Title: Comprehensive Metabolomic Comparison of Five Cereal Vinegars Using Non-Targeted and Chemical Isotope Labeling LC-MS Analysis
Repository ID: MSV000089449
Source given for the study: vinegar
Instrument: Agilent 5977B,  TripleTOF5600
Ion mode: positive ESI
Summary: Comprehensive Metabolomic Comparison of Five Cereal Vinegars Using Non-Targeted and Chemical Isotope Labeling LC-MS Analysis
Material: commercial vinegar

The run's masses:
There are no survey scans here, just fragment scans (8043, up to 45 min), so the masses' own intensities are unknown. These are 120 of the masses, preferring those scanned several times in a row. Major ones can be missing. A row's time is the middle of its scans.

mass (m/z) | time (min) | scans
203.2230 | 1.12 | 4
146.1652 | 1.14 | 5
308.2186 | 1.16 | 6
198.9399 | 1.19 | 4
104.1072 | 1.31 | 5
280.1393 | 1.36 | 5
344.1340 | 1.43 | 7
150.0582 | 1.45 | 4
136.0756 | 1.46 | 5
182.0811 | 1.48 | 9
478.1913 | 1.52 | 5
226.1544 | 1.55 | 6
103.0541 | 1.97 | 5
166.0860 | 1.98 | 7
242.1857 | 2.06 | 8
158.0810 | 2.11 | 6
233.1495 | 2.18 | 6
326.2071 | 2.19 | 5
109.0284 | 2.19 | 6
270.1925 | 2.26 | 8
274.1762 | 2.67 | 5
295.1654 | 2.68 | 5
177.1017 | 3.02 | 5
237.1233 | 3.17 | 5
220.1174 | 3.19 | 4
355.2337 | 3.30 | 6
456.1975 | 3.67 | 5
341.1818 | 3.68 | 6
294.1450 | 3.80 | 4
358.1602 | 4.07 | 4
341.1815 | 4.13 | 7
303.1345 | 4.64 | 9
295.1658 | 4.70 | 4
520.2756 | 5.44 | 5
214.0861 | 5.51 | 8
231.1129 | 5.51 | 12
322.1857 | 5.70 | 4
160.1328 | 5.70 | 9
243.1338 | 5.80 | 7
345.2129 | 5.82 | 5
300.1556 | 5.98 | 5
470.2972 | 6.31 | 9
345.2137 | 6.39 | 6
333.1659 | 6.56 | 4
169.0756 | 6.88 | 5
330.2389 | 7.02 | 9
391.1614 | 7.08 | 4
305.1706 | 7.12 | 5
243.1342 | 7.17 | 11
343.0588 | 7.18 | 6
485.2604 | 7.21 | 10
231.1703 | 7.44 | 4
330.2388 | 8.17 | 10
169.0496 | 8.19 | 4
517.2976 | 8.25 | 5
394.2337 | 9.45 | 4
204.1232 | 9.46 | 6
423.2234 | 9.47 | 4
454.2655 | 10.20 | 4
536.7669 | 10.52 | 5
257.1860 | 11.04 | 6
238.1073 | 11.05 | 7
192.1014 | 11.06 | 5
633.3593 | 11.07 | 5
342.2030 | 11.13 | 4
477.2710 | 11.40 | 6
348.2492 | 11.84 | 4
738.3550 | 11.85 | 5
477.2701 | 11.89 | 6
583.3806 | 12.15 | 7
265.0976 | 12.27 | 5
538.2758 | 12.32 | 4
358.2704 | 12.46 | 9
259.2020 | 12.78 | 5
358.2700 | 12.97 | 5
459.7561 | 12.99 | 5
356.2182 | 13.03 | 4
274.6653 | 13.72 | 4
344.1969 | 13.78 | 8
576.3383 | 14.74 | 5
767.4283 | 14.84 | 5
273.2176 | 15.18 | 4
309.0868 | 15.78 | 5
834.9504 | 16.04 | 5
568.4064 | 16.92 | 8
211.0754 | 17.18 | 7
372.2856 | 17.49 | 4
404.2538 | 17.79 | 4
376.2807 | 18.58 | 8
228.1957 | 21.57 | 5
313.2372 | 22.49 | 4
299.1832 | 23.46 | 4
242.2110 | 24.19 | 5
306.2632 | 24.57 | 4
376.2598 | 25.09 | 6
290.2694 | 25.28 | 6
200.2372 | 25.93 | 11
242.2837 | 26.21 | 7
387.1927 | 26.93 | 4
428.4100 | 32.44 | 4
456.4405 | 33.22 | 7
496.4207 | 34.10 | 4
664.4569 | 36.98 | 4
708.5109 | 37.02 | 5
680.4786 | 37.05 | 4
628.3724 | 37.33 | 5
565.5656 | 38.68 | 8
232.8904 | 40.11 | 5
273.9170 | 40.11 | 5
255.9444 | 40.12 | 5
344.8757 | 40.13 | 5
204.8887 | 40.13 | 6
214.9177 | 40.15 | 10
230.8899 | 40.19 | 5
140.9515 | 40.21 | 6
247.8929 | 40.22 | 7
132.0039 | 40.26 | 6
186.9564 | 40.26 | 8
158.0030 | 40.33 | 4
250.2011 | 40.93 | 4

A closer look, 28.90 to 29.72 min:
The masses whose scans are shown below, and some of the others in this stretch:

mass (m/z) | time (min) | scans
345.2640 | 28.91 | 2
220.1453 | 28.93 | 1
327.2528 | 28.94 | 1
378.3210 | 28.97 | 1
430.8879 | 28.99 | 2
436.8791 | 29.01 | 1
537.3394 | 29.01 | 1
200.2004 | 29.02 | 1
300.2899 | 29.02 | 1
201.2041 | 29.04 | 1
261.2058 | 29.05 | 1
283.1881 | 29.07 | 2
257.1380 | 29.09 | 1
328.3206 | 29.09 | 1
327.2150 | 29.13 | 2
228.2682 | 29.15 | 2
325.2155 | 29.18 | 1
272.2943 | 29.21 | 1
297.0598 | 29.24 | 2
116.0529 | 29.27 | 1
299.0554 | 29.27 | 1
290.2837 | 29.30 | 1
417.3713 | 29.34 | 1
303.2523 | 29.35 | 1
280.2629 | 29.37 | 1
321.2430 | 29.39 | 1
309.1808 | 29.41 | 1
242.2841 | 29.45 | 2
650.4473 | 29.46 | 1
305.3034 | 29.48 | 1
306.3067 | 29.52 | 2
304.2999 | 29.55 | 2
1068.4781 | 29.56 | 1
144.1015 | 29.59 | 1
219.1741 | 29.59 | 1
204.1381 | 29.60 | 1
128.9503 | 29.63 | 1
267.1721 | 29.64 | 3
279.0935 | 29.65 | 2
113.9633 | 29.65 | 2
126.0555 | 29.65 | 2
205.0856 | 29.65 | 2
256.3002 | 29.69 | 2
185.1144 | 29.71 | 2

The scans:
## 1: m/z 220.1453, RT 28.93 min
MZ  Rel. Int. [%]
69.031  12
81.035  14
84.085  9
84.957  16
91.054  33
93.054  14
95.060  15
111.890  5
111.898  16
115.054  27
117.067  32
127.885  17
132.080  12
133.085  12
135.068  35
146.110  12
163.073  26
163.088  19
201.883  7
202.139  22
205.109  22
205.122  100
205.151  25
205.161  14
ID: Fragments with one fitting formula: 115.054 C9H7+, 91.054 C7H7+. Possible markers: 91.054 (benzyl or tropylium).

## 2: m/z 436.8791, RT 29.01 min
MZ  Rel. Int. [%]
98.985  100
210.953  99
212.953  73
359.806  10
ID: Reads as inorganic or metal-containing ion. (p = 0.80)

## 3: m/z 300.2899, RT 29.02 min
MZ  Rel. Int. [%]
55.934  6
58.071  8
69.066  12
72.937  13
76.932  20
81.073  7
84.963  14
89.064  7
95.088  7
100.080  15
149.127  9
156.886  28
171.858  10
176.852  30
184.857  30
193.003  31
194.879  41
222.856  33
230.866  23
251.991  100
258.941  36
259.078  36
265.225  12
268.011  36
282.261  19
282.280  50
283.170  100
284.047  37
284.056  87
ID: Ion formula probably C18H38NO2+. Much of the strong signal is not assigned to this ion.

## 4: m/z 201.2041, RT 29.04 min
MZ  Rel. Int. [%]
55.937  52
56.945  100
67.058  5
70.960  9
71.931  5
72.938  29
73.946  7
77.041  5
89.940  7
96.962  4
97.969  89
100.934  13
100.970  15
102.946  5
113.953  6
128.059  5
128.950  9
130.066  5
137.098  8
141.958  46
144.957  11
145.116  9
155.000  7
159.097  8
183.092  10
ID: Ion formula probably C12H26NO+. The selected precursor is its M+1 isotope peak.

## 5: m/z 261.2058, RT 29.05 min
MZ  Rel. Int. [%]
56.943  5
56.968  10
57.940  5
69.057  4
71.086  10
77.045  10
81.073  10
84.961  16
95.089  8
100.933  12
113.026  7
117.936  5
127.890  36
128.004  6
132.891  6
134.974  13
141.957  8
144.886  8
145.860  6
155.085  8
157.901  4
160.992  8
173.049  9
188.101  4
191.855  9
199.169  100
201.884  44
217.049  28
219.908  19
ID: Ion C14H29O4+, likely [M+H]+ of C14H28O4; structure open. Much of the strong signal is not assigned to this ion.

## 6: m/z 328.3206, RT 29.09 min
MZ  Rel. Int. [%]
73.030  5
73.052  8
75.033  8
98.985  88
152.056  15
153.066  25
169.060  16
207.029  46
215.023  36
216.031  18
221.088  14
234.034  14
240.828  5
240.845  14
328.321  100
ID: The ion is C20H42NO2+. Much of the strong signal is not assigned to this ion.

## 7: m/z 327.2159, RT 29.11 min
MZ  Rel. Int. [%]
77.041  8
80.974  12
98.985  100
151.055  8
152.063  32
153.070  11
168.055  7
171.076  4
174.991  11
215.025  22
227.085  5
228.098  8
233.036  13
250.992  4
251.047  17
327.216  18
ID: Ion formula probably C18H31O5+. This spectrum alone may not be enough to confirm it. Much of the strong signal is not assigned to this ion.

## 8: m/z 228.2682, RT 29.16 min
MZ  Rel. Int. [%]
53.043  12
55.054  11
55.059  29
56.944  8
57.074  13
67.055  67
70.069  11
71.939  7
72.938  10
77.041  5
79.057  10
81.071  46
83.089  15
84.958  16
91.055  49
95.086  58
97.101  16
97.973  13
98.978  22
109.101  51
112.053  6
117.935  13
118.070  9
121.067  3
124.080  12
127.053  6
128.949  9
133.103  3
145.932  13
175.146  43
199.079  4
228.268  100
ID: Ion formula probably C15H34N+.

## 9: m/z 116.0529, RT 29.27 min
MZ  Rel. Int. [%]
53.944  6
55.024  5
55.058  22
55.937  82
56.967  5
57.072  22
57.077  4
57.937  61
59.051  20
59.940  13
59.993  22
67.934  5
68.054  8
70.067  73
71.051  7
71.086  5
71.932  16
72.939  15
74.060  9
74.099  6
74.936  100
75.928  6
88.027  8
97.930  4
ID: Ion formula probably C5H10NS+. This spectrum alone may not be enough to confirm it. Much of the strong signal is not assigned to this ion.

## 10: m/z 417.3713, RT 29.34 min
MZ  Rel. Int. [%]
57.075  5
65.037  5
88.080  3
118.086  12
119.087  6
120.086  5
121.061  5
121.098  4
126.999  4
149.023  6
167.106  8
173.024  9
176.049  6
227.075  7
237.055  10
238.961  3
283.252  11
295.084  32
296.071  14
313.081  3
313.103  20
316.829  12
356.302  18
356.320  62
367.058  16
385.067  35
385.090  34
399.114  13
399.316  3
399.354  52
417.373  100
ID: Fragments with one fitting formula: 121.098 C4H13N2O2+, 118.086 C5H12NO2+.

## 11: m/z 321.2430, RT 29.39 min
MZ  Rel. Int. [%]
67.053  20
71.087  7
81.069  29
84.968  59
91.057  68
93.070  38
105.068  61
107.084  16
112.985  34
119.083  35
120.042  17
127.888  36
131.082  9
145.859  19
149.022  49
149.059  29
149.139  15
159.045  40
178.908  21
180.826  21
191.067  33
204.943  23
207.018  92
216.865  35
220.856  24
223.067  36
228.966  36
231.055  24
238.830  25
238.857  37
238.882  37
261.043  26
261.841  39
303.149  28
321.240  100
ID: Ion formula probably C20H33O3+. Much of the strong signal is not assigned to this ion.

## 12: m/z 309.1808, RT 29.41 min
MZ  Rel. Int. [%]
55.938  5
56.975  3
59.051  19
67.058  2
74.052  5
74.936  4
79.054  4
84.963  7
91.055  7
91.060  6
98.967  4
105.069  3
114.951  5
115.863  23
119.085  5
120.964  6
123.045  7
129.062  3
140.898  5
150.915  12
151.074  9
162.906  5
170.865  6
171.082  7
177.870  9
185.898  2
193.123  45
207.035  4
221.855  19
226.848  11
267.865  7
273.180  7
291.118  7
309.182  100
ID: Ion formula probably C16H25N2O4+.

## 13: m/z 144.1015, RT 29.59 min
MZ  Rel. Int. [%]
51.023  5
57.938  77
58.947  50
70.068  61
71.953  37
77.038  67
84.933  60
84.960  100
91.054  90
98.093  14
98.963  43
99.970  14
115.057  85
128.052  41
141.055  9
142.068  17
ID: Ion formula probably C7H14NO2+. Much of the strong signal is not assigned to this ion.

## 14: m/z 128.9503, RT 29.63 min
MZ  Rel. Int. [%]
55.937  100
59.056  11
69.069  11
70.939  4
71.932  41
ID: Reads as inorganic or metal-containing ion. (p = 0.80)

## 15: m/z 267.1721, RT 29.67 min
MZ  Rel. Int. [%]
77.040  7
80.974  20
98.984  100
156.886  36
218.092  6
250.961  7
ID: Ion C12H28O4P+, likely [M+H]+ of C12H27O4P; structure open. (p = 0.95). Class: Organic phosphoric acids and derivatives.
Structure candidates for C12H27O4P [M+H]+, most likely first: Tributyl phosphate, CCCCOP(=O)(OCCCC)OCCCC (0.49); Triisobutyl phosphate, CC(C)COP(=O)(OCC(C)C)OCC(C)C (0.06); none of these (0.45)
Peak assignments: 80.974: H2O3P+; 98.984: H4O4P+

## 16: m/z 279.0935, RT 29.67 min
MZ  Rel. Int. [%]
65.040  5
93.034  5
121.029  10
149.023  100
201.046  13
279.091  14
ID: The ion is C18H16OP+. Much of the strong signal is not assigned to this ion.

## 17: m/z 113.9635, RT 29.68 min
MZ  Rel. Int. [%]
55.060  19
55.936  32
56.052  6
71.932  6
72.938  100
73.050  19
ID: Reads as inorganic or metal-containing ion. (p = 0.80)

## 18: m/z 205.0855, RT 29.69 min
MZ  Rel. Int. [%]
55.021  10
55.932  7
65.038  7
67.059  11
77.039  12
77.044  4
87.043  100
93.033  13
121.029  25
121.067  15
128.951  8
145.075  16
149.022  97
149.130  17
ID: The ion is C12H13O3+.

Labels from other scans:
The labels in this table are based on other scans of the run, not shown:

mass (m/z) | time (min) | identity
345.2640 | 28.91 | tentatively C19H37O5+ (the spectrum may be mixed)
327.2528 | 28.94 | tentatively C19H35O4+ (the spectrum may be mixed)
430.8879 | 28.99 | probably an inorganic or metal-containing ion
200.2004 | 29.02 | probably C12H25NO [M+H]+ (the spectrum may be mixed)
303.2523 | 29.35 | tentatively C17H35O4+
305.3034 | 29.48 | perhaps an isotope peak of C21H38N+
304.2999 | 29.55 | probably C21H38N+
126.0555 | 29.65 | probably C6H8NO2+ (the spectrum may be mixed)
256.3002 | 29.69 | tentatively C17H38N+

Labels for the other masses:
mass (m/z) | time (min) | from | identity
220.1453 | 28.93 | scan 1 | unlabelled
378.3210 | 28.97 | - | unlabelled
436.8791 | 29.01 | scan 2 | probably an inorganic or metal-containing ion
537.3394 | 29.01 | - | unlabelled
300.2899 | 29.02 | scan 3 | tentatively C18H38NO2+ (the spectrum may be mixed)
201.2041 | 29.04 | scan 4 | perhaps an isotope peak of C12H26NO+
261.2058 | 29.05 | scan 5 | probably C14H28O4 [M+H]+ (the spectrum may be mixed)
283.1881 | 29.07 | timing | probably [M+Na]+ of the molecule that gives 261.2058 (C14H28O4)
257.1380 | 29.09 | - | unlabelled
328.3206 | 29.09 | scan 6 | probably C20H42NO2+ (the spectrum may be mixed)
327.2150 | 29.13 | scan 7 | tentatively C18H31O5+ (the spectrum may be mixed)
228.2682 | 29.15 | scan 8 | tentatively C15H34N+
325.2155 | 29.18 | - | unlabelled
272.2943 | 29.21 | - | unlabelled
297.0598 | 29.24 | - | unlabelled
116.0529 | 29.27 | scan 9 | tentatively C5H10NS+ (the spectrum may be mixed)
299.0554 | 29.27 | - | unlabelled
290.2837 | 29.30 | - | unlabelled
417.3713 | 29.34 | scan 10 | unlabelled
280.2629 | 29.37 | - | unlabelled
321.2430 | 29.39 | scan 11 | tentatively C20H33O3+ (the spectrum may be mixed)
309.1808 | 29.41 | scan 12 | tentatively C16H25N2O4+
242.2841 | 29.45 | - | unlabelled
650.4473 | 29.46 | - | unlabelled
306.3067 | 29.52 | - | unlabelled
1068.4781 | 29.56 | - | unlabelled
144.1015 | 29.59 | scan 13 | tentatively C7H14NO2+ (the spectrum may be mixed)
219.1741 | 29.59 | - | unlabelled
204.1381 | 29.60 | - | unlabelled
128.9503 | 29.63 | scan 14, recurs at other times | probably an inorganic or metal-containing ion (perhaps background, or a peak's tail)
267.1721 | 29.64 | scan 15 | probably C12H27O4P [M+H]+
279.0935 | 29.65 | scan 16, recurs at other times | probably C18H16OP+ (the spectrum may be mixed) (perhaps background, or a peak's tail)
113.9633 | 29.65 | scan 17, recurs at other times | probably an inorganic or metal-containing ion (perhaps background, or a peak's tail)
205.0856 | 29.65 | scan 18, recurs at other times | probably C12H13O3+ (perhaps background, or a peak's tail)
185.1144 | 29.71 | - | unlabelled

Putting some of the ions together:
- At 29.05 min, 2 masses probably come from one molecule, C14H28O4: 261.2058 [M+H]+ and 283.1881 [M+Na]+.